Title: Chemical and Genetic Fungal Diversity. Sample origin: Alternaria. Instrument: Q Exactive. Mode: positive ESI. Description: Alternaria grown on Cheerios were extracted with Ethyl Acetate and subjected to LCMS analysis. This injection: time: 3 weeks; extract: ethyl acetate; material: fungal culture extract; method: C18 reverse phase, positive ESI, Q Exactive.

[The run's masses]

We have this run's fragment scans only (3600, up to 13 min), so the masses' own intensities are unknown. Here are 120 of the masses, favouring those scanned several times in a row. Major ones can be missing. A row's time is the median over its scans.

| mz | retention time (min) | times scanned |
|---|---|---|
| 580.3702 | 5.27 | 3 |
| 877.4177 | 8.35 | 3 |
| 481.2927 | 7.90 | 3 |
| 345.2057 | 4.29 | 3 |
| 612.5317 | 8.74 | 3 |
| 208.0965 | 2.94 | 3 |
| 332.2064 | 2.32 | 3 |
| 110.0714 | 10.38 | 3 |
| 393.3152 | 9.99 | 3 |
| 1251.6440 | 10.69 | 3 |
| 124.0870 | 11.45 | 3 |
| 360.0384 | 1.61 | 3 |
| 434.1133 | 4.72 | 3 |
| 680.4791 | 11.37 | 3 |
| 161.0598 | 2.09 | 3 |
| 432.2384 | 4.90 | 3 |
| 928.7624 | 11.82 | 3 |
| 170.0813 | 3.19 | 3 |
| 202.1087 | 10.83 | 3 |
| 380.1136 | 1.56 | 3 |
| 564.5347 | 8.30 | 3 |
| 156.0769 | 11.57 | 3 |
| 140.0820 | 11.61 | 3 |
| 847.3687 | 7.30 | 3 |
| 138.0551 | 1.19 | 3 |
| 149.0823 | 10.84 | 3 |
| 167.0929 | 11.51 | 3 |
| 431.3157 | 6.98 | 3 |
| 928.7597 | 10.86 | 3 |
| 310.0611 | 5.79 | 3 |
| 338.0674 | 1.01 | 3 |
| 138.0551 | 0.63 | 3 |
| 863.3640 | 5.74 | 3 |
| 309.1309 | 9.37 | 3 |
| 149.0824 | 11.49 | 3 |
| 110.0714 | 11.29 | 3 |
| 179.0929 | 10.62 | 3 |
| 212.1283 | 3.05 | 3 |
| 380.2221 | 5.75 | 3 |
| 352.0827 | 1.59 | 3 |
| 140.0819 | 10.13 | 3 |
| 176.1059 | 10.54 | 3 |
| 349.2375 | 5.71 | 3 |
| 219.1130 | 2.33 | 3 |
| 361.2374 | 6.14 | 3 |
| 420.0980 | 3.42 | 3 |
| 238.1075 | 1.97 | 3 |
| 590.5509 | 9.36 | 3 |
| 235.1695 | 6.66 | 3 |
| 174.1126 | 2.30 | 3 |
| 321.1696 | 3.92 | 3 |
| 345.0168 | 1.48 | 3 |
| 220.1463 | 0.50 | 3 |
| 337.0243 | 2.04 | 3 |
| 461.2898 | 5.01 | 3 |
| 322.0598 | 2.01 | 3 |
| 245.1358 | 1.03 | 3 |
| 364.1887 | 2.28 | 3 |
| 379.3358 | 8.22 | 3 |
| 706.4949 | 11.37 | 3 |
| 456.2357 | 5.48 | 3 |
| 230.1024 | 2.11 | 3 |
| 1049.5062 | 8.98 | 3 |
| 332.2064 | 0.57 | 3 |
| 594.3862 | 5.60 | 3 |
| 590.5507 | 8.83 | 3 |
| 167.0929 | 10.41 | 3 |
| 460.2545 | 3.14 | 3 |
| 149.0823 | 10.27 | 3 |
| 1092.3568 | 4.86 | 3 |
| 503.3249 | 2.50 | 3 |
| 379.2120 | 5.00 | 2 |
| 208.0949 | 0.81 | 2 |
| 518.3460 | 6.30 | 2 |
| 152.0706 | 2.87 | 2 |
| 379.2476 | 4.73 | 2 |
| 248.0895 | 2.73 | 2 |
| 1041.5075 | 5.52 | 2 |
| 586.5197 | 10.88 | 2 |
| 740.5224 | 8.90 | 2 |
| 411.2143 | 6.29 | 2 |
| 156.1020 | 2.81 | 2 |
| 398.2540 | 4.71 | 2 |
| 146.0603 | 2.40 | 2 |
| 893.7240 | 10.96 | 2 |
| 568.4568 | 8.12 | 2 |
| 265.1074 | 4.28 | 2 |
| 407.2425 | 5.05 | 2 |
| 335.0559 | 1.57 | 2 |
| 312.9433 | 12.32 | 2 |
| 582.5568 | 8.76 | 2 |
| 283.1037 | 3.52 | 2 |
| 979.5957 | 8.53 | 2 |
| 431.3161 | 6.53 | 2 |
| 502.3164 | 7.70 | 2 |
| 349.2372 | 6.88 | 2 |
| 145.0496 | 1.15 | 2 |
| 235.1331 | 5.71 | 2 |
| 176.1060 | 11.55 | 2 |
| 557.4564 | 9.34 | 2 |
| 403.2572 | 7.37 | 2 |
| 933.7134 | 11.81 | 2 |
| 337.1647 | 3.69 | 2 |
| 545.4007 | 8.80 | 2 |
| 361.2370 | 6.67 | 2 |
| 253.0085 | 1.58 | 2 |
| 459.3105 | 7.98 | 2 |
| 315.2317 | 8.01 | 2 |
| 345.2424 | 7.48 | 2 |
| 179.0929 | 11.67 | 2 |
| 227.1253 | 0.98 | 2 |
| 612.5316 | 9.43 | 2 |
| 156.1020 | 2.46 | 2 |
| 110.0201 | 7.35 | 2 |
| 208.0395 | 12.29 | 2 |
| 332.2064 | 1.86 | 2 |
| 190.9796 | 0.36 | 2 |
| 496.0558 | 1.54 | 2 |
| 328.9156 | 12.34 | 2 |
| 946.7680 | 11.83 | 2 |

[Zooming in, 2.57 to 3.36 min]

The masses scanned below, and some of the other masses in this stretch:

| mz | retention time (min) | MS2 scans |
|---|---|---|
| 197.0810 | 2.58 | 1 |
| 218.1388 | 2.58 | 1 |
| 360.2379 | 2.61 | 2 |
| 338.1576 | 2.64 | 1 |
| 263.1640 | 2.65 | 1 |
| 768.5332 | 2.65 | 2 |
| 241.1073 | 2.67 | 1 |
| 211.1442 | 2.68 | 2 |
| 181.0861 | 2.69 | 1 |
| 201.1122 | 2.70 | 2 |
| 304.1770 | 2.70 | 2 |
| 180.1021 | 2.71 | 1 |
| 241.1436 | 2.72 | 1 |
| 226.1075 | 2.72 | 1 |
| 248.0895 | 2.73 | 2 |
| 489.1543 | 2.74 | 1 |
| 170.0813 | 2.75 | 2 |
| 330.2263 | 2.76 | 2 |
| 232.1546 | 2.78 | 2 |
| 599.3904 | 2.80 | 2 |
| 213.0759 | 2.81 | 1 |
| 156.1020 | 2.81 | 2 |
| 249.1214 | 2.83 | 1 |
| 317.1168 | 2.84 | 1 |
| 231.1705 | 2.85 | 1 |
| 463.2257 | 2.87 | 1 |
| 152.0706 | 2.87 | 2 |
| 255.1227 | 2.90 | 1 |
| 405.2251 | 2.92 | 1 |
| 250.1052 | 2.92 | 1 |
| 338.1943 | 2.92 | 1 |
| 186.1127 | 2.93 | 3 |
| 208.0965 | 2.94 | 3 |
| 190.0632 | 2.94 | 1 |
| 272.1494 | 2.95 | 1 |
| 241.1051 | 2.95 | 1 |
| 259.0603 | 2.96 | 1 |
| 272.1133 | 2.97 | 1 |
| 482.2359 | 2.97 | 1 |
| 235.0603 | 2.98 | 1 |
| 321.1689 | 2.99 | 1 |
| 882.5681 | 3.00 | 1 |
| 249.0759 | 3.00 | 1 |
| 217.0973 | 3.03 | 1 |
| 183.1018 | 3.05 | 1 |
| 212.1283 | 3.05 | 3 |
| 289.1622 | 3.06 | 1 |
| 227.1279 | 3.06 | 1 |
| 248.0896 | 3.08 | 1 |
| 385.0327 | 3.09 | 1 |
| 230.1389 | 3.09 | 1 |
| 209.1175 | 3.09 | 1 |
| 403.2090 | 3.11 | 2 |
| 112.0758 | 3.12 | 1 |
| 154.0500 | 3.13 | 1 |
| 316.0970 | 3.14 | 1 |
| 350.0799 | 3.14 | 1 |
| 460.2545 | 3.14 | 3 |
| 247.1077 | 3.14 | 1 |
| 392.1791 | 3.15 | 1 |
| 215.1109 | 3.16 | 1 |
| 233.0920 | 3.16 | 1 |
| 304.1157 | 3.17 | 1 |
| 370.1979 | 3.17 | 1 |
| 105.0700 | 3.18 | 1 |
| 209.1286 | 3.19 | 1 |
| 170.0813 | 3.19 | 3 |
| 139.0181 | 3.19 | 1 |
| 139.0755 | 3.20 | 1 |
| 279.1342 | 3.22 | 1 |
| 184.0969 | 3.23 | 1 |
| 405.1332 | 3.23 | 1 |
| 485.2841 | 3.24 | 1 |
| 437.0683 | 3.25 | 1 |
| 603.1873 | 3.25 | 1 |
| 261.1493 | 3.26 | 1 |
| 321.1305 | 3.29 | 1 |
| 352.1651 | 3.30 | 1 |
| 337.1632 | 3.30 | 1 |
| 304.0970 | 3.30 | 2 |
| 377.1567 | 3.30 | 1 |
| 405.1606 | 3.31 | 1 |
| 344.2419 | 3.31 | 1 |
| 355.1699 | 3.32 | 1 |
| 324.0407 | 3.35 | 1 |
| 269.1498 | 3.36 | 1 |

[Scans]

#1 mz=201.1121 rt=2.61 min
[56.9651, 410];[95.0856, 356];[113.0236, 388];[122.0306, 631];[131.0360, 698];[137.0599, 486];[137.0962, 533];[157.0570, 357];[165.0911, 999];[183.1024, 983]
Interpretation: Ion formula C10H17O4+; adduct and structure open.
Fragment ions:
  183.1024 C10H15O3+ (loss of H2O)
  165.0911 C10H13O2+ (loss of 2 H2O)
  137.0962 C9H13O+ (loss of CH2O2 + H2O)
  137.0599 C8H9O2+
  113.0236 C5H5O3+ (loss of C5H12O)
  95.0856 C7H11+

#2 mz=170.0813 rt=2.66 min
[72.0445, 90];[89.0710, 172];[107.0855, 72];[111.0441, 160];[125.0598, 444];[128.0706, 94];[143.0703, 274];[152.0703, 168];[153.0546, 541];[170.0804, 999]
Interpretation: Ion formula C8H12NO3+; adduct and structure open.
Fragment ions:
  170.0804 precursor
  153.0546 C8H9O3+ (loss of NH3)
  152.0703 C8H10NO2+ (loss of H2O)
  143.0703 C7H11O3+ (loss of HCN)
  128.0706 C6H10NO2+ (loss of C2H2O)
  125.0598 C7H9O2+ (loss of CH3NO)
  111.0441 C6H7O2+ (loss of C2H5NO)
  72.0445 C3H6NO+ (loss of C5H6O2)

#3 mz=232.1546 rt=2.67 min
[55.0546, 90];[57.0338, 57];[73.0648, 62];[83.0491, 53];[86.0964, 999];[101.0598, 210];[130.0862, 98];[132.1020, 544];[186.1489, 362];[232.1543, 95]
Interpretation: Ion formula C11H22NO4+; adduct and structure open. Class: Carboxylic acids and derivatives.
Fragment ions:
  232.1543 precursor
  186.1489 C10H20NO2+ (loss of CH2O2)
  132.1020 C6H14NO2+
  130.0862 C6H12NO2+
  101.0598 C5H9O2+
  86.0964 C5H12N+
  83.0491 C5H7O+
  73.0648 C4H9O+
  57.0338 C3H5O+
  55.0546 C4H7+

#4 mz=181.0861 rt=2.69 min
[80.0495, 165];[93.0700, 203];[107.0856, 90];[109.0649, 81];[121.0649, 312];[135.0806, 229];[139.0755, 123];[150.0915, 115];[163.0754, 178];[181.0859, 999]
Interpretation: Ion formula C10H13O3+; adduct and structure open.
Fragment ions:
  181.0859 precursor
  163.0754 C10H11O2+ (loss of H2O)
  139.0755 C8H11O2+ (loss of C2H2O)
  135.0806 C9H11O+ (loss of CH2O2)
  121.0649 C8H9O+ (loss of C2H4O2)
  109.0649 C7H9O+ (loss of C3H4O2)
  107.0856 C8H11+ (loss of C2H2O3)
  93.0700 C7H9+ (loss of C3H4O3)

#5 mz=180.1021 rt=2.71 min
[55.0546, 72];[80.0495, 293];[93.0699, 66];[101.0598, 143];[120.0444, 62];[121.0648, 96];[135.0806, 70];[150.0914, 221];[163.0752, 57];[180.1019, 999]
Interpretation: Ion formula C10H14NO2+; adduct and structure open.
Fragment ions:
  180.1019 precursor
  163.0752 C10H11O2+ (loss of NH3)
  150.0914 C9H12NO+ (loss of CH2O)
  135.0806 C9H11O+ (loss of CH3NO)
  121.0648 C8H9O+ (loss of C2H5NO)
  120.0444 C7H6NO+ (loss of C3H8O)
  101.0598 C5H9O2+ (loss of C5H5N)
  93.0699 C7H9+ (loss of C3H5NO2)
  80.0495 C5H6N+
  55.0546 C4H7+

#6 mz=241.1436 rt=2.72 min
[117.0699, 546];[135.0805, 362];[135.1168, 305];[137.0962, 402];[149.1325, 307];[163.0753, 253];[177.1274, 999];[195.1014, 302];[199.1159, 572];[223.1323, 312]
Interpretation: Likely formula C13H20O4 ([M+H]+, ion C13H21O4+).
Fragment ions:
  223.1323 C13H19O3+ (loss of H2O)
  195.1014 C11H15O3+ (loss of C2H6O)
  177.1274 C12H17O+ (loss of CH2O2 + H2O)
  163.0753 C10H11O2+
  149.1325 C11H17+ (loss of C2H4O4)
  137.0962 C9H13O+
  135.1168 C10H15+
  135.0805 C9H11O+
  117.0699 C9H9+

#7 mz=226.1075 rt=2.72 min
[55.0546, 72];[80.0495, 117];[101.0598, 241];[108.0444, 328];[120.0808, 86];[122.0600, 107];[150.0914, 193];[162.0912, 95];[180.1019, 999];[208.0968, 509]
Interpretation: Likely formula C11H15NO4 ([M+H]+, ion C11H16NO4+).
Fragment ions:
  208.0968 C11H14NO3+ (loss of H2O)
  180.1019 C10H14NO2+ (loss of CH2O2)
  162.0912 C10H12NO+ (loss of CH2O2 + H2O)
  150.0914 C9H12NO+ (loss of C2H4O3)
  122.0600 C7H8NO+
  120.0808 C8H10N+
  108.0444 C6H6NO+
  101.0598 C5H9O2+
  80.0495 C5H6N+
  55.0546 C4H7+
Structure candidates for C11H15NO4 [M+H]+, most likely first:
  5-[2-formyl-5-(hydroxymethyl)pyrrol-1-yl]pentanoic acid, O=Cc1ccc(CO)n1CCCCC(=O)O (in silico), p=0.11
  not listed, p=0.89

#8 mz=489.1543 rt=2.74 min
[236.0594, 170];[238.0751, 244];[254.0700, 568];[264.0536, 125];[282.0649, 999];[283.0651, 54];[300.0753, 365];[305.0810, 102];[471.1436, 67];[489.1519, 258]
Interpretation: C19H19F2N10O4+ fits the precursor's mass; [M+H]+ of C19H18F2N10O4. Structure not assigned.
Fragment ions:
  489.1519 precursor
  471.1436 C19H17F2N10O3+ (loss of H2O)
  300.0753 C11H7FN9O+
  282.0649 C11H5FN9+
  254.0700 C6H10F2N5O4+
  238.0751 C6H10F2N5O3+
  236.0594 C6H8F2N5O3+

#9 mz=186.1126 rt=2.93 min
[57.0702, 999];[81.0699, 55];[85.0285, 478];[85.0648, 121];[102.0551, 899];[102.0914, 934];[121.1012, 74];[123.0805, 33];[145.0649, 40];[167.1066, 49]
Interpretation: Likely formula C9H15NO3 ([M+H]+, ion C9H16NO3+).
Fragment ions:
  102.0914 C5H12NO+ (loss of C4H4O2)
  102.0551 C4H8NO2+ (loss of C5H8O)
  85.0648 C5H9O+
  85.0285 C4H5O2+
  81.0699 C6H9+
  57.0702 C4H9+
Structure candidates for C9H15NO3 [M+H]+, most likely first:
  CC(=O)CC(=O)NC(=O)CC(C)C (in silico), p=0.07
  2-methyl-N-(3-oxobutanoyl)butanamide, CCC(C)C(=O)NC(=O)CC(C)=O, p=0.06
  N-(3-oxobutanoyl)pentanamide, CCCCC(=O)NC(=O)CC(C)=O, p=0.04
  not listed, p=0.83

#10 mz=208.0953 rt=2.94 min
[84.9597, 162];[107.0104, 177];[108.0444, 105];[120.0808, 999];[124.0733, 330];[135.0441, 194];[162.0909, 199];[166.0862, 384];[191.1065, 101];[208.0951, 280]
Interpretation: Tentative composition C9H15NNaO3+. This spectrum alone may not be enough to confirm it.
Fragment ions:
  208.0951 precursor
  166.0862 C9H12NO2+
  135.0441 C8H7O2+
  124.0733 C5H11NNaO+ (loss of C4H4O2)
  120.0808 C8H10N+
  108.0444 C6H6NO+
  107.0104 C4H4NaO2+

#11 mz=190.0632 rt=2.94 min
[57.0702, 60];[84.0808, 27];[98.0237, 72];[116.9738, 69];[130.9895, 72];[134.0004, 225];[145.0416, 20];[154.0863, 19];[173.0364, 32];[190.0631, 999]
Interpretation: Likely formula C8H12ClNO2 ([M+H]+, ion C8H13ClNO2+).
Fragment ions:
  190.0631 precursor
  173.0364 C8H10ClO2+ (loss of NH3)
  154.0863 C8H12NO2+ (loss of HCl)
  145.0416 C7H10ClO+ (loss of CH3NO)
  134.0004 C4H5ClNO2+ (loss of C4H8)
  130.9895 C5H4ClO2+ (loss of C3H9N)
  116.9738 C4H2ClO2+ (loss of C4H11N)
  98.0237 C4H4NO2+ (loss of C4H9Cl)
  84.0808 C5H10N+
  57.0702 C4H9+

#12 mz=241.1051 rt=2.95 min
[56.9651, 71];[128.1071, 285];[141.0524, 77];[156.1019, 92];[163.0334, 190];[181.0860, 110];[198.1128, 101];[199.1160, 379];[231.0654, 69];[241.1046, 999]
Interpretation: Tentative composition C10H18NaO5+. This ion alone may not settle the call.

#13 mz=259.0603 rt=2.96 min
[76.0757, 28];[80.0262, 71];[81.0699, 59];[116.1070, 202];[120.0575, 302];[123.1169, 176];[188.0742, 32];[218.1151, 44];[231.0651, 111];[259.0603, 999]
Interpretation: Ion formula C14H11O5+; adduct and structure open. This scan alone may not settle the call.

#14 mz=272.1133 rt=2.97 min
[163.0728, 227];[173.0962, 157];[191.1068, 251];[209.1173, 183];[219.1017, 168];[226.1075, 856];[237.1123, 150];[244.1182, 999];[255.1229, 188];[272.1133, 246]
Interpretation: Tentative composition C12H18NO6+. This scan alone may not settle the call.
Fragment ions:
  272.1133 precursor
  244.1182 C11H18NO5+ (loss of CO)
  226.1075 C11H16NO4+ (loss of CH2O2)

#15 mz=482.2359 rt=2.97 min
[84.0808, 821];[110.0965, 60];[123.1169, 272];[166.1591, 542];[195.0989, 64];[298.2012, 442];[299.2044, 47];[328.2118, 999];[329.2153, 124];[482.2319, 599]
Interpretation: Formula candidates: C22H37NNaO9+, score 0.22. Fragments with one fitting formula: 166.1591 C11H20N+, 123.1169 C9H15+, 110.0965 C7H12N+, 84.0808 C5H10N+. Commonly read as 84.0808 (lysine or pipecolate immonium), though other structures fit.

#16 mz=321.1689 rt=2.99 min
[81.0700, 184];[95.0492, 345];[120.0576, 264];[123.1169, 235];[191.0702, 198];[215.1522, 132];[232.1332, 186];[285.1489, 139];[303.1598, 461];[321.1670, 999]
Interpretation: Neutral losses: 2 H2O to 285.1489. Fragments with one fitting formula: 123.1169 C9H15+, 95.0492 C6H7O+, 81.0700 C6H9+.

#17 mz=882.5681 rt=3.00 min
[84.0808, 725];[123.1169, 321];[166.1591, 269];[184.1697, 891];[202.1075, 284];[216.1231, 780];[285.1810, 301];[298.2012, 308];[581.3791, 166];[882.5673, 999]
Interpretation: Fragments with one fitting formula: 166.1591 C11H20N+, 123.1169 C9H15+, 84.0808 C5H10N+. Commonly read as 84.0808 (lysine or pipecolate immonium), though other structures fit.

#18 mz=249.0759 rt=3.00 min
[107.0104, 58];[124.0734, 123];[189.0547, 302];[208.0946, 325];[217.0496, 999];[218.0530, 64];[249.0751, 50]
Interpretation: Likely formula C13H12O5 ([M+H]+, ion C13H13O5+).
Fragment ions:
  249.0751 precursor
  217.0496 C12H9O4+ (loss of CH4O)
  189.0547 C11H9O3+ (loss of C2H4O2)

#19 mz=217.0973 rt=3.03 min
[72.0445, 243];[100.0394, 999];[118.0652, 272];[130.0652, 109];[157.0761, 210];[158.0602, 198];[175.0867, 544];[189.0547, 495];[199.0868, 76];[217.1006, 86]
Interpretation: [M+H]+ of C12H12N2O2, probably N-Acetyl-beta-oxotryptamine, CC(=O)NCC(=O)c1c[nH]c2ccccc12. Class: Indoles and derivatives.
Fragment ions:
  199.0868 C12H11N2O+ (loss of H2O)
  175.0867 C10H11N2O+ (loss of C2H2O)
  158.0602 C10H8NO+ (*CC(=O)c1c[nH]c2ccccc12)
  157.0761 C10H9N2+ (loss of C2H4O2)
  130.0652 C9H8N+ indolylmethyl (quinolinium)
  118.0652 C8H8N+ (*c1c[nH]c2ccccc12)
  100.0394 C4H6NO2+ (*C(=O)CNC(C)=O)
  72.0445 C3H6NO+
Structure candidates for C12H12N2O2 [M+H]+, most likely first:
  N-Acetyl-beta-oxotryptamine, CC(=O)NCC(=O)c1c[nH]c2ccccc12, p=0.70
  N-[(1S)-1-(1H-indol-3-yl)-2-oxoethyl]acetamide, CC(=O)NC(C=O)c1c[nH]c2ccccc12, p=0.04
  not listed, p=0.26

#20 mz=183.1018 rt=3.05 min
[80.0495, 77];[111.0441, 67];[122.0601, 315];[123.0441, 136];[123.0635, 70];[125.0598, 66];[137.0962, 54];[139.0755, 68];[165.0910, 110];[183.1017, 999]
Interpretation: Likely formula C10H14O3 ([M+H]+, ion C10H15O3+).
Fragment ions:
  183.1017 precursor
  165.0910 C10H13O2+ (loss of H2O)
  139.0755 C8H11O2+ (loss of C2H4O)
  137.0962 C9H13O+ (loss of CH2O2)
  125.0598 C7H9O2+ (loss of C3H6O)
  123.0441 C7H7O2+ (loss of C3H8O)
  111.0441 C6H7O2+ (loss of C4H8O)

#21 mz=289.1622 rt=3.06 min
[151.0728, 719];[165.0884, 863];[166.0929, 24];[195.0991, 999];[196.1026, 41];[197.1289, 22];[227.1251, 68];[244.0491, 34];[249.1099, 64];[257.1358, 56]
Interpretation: [M+H]+ of C10H20N6O4; best candidate, uncertain: COCN(CO)c1nc(N)nc(N(COC)COC)n1. Class: Organooxygen compounds.
Fragment ions:
  257.1358 C9H17N6O3+ (loss of CH4O)
  227.1251 C8H15N6O2+ (loss of C2H6O2)
  195.0991 C7H11N6O+
Structure candidates for C10H20N6O4 [M+H]+, most likely first:
  COCN(CO)c1nc(N)nc(N(COC)COC)n1, p=0.50
  COCNc1nc(NCOC)nc(N(CO)COC)n1, p=0.13
  not listed, p=0.37

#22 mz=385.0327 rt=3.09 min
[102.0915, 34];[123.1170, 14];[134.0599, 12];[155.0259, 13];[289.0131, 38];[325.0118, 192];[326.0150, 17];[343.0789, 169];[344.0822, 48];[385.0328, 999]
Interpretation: Tentative composition C14H16Cl2N2NaO5+. This ion alone may not settle the call.

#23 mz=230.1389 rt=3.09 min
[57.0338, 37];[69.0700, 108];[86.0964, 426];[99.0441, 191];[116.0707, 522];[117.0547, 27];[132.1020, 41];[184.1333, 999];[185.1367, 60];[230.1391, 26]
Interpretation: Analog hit: 2-methyl-2-(piperidin-1-yl)propanoic acid | CC(C)(C(=O)O)N1CCCCC1 | [M+H]+ | delta +58.0055 | +C2H2O2. That gives C11H19NO4 ([M+H]+). The formula is firmer than the structure.
Fragment ions:
  230.1391 precursor
  184.1333 C10H18NO2+ (loss of CH2O2)
  117.0547 C5H9O3+
  116.0707 C5H10NO2+
  99.0441 C5H7O2+
  86.0964 C5H12N+
  69.0700 C5H9+

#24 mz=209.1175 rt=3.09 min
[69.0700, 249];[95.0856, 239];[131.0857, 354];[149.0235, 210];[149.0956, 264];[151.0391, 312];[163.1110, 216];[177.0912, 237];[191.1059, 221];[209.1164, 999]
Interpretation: Neutral losses: H2O to 191.1059, CH4O to 177.0912, CH2O2 to 163.1110, C2H4O2 to 149.0956. Fragments with one fitting formula: 131.0857 C10H11+, 95.0856 C7H11+, 69.0700 C5H9+.

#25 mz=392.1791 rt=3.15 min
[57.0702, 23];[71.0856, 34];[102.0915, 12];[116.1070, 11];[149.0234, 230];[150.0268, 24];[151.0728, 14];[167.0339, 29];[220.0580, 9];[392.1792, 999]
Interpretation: Likely formula C17H27N3O6 ([M+Na]+, ion C17H27N3NaO6+). This ion alone may not settle the call.
Fragment ions:
  392.1792 precursor
  167.0339 C8H7O4+
  151.0728 C7H12NaO2+
  149.0234 C8H5O3+
  116.1070 C6H14NO+
  102.0915 C5H12NO+
  71.0856 C5H11+
  57.0702 C4H9+

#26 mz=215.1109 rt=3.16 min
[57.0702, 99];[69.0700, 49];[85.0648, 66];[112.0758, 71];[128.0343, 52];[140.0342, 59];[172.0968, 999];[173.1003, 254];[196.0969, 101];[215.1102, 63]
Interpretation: Ion formula C10H16NO4+; adduct and structure open. What was isolated is the M+1 isotope of that ion.

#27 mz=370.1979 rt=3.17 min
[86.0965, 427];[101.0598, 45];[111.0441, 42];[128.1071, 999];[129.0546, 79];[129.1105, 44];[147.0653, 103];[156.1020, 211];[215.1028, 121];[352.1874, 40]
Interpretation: Comes out with scan 25, and together they fit one molecule, C17H27N3O6, as [M+Na]+ there and [M+H]+ here. The ion is then C17H28N3O6+.
Fragment ions:
  215.1028 C9H15N2O4+
  156.1020 C8H14NO2+
  147.0653 C6H11O4+
  129.0546 C6H9O3+
  128.1071 C7H14NO+
  111.0441 C6H7O2+
  101.0598 C5H9O2+
  86.0965 C5H12N+

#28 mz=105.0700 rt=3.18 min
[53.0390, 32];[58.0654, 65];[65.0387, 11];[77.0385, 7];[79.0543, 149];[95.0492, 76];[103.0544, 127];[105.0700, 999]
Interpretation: Ion formula C8H9+; adduct and structure open.

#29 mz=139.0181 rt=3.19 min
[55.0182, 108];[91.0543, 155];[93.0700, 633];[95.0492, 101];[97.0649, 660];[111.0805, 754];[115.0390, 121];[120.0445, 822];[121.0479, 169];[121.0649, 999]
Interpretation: No confident match or formula.

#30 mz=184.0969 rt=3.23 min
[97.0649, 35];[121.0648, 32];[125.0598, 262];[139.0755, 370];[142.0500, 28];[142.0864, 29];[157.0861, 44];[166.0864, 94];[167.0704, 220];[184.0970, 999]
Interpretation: Ion formula C9H14NO3+; adduct and structure open.
Fragment ions:
  184.0970 precursor
  167.0704 C9H11O3+ (loss of NH3)
  166.0864 C9H12NO2+ (loss of H2O)
  157.0861 C8H13O3+ (loss of HCN)
  142.0864 C7H12NO2+ (loss of C2H2O)
  142.0500 C6H8NO3+ (loss of C3H6)
  139.0755 C8H11O2+ (loss of CH3NO)
  125.0598 C7H9O2+ (loss of C2H5NO)
  121.0648 C8H9O+ (loss of CH5NO2)
  97.0649 C6H9O+ (loss of C3H5NO2)

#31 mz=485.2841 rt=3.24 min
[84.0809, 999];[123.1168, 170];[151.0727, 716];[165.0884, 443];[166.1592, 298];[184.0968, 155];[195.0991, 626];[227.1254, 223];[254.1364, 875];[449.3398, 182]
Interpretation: Fragments with one fitting formula: 166.1592 C11H20N+, 123.1168 C9H15+, 84.0809 C5H10N+. Commonly read as 84.0809 (lysine or pipecolate immonium), though other structures fit.

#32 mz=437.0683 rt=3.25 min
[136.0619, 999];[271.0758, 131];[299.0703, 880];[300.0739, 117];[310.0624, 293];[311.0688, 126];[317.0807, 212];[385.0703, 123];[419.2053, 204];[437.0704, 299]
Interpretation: Fragments with one fitting formula: 136.0619 C5H6N5+. Commonly read as 136.0619 (protonated adenine), though other structures fit.

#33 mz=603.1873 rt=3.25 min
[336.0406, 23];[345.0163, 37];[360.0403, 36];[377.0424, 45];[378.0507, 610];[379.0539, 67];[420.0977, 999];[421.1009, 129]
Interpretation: Tentative composition C28H34NaO13+. What was isolated is the M+2 isotope of that ion.

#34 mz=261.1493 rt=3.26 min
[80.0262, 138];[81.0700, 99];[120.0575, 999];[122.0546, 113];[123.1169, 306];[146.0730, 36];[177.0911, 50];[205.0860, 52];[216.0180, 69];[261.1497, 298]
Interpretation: Tentative composition C16H21O3+. This scan alone may not settle the call.
Fragment ions:
  261.1497 precursor
  205.0860 C12H13O3+ (loss of C4H8)
  177.0911 C11H13O2+ (loss of C5H8O)
  123.1169 C9H15+
  120.0575 C8H8O+•
  81.0700 C6H9+
  80.0262 C5H4O+•

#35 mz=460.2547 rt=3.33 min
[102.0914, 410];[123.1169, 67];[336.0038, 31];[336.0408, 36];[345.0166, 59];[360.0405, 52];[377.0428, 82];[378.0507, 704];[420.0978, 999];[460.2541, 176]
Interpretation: Tentative composition C22H38NO9+. This scan alone may not settle the call. Some main peaks are unassigned, so the spectrum may be mixed.

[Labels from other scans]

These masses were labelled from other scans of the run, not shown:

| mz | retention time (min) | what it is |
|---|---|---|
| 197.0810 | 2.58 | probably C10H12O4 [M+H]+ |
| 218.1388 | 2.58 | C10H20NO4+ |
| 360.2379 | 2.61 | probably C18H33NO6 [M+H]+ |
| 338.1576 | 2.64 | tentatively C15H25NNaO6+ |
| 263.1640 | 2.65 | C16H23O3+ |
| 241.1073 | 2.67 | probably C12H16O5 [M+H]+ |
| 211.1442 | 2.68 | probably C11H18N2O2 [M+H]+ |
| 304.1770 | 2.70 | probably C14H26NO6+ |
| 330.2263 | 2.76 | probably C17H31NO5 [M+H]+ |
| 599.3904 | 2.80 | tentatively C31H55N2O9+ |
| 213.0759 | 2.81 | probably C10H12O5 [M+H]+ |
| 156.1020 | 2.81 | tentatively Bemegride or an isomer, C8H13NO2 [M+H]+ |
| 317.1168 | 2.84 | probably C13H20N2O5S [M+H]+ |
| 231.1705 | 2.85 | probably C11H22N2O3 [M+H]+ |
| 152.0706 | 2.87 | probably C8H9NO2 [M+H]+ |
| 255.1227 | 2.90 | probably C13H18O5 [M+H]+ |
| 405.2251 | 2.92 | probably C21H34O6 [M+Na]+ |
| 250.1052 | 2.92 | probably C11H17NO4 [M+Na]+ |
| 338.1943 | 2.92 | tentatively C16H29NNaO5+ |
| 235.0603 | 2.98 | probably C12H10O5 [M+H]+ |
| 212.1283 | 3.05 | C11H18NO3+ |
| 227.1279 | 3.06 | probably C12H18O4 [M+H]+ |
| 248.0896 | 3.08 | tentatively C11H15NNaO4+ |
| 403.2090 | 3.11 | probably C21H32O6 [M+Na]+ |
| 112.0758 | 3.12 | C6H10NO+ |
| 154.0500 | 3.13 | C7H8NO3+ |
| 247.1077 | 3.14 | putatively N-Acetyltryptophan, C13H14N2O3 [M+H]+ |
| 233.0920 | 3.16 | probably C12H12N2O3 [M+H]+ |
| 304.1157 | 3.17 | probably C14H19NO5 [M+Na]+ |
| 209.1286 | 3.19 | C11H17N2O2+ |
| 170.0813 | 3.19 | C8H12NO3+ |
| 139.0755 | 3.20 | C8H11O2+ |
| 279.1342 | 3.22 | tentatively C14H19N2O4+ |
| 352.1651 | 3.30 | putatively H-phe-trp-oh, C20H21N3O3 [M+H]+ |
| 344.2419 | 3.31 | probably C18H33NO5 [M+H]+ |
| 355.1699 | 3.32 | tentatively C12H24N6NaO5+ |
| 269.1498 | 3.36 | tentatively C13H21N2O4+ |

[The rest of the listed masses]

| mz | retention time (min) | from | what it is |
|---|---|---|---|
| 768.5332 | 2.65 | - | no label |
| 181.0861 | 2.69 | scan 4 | C10H13O3+ |
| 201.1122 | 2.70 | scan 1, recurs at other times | C10H17O4+ (perhaps background, or a peak's tail) |
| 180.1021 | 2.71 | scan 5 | C10H14NO2+ |
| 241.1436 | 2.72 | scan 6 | probably C13H20O4 [M+H]+ |
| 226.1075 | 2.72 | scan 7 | probably C11H15NO4 [M+H]+ |
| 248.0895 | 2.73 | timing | probably [M+Na]+ of the molecule that gives 226.1075 (C11H15NO4) |
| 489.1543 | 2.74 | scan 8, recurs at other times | probably C19H18F2N10O4 [M+H]+ (perhaps background, or a peak's tail) |
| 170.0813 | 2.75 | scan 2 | C8H12NO3+ |
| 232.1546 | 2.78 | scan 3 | C11H22NO4+ |
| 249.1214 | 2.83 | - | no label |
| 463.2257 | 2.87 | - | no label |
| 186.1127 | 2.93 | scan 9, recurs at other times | probably C9H15NO3 [M+H]+ (perhaps background, or a peak's tail) |
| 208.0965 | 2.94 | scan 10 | tentatively C9H15NNaO3+ |
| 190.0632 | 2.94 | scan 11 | probably C8H12ClNO2 [M+H]+ |
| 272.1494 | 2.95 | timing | probably [M+NH4]+ of the molecule that gives 255.1227 (C13H18O5) |
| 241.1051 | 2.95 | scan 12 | tentatively C10H18NaO5+ |
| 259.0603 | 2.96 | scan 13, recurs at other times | probably C14H11O5+ (perhaps background, or a peak's tail) |
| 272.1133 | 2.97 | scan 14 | tentatively C12H18NO6+ |
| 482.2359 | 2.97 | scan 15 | no label |
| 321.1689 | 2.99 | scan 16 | no label |
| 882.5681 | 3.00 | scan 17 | no label |
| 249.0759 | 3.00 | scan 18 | probably C13H12O5 [M+H]+ |
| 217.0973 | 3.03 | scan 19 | likely N-Acetyl-beta-oxotryptamine, C12H12N2O2 [M+H]+ |
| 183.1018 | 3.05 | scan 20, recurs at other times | probably C10H14O3 [M+H]+ (perhaps background, or a peak's tail) |
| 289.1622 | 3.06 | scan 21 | tentatively COCN(CO)c1nc(N)nc(N(COC)COC)n1, C10H20N6O4 [M+H]+, usually a lab contaminant |
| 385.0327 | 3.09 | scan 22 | tentatively C14H16Cl2N2NaO5+ |
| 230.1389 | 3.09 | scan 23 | probably C11H19NO4 [M+H]+ |
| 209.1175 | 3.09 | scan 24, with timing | probably [M+H-H2O]+ of the molecule that gives 227.1279 (C12H18O4) |
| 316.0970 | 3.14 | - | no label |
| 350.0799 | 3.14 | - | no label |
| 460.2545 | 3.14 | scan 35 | tentatively C22H38NO9+ (the spectrum may be mixed) |
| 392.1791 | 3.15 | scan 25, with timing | probably [M+Na]+ of the molecule that gives 370.1979 (C17H27N3O6) |
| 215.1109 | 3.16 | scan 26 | perhaps an isotope peak of C10H16NO4+ |
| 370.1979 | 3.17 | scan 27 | probably C17H27N3O6 [M+H]+ |
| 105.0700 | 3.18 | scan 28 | probably C8H9+ |
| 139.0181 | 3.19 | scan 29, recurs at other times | no label (perhaps background, or a peak's tail) |
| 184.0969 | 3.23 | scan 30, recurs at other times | C9H14NO3+ (perhaps background, or a peak's tail) |
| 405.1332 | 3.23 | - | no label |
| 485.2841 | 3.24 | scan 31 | no label |
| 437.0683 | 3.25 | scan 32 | no label |
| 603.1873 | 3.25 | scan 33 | perhaps an isotope peak of C28H34NaO13+ |
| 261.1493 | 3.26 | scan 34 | tentatively C16H21O3+ |
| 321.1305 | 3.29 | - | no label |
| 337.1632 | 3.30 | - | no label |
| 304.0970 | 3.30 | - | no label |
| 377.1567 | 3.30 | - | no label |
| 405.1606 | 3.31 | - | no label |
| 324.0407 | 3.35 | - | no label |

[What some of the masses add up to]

- At 2.72 min, 2 masses probably come from one molecule, C11H15NO4: 226.1075 [M+H]+ and 248.0895 [M+Na]+.
- At 2.90 min, 2 masses probably come from one molecule, C13H18O5: 255.1227 [M+H]+ and 272.1494 [M+NH4]+.
- At 3.06 min, 2 masses probably come from one molecule, C12H18O4: 227.1279 [M+H]+ and 209.1175 [M+H-H2O]+.
- At 3.17 min, 2 masses probably come from one molecule, C17H27N3O6: 370.1979 [M+H]+ and 392.1791 [M+Na]+.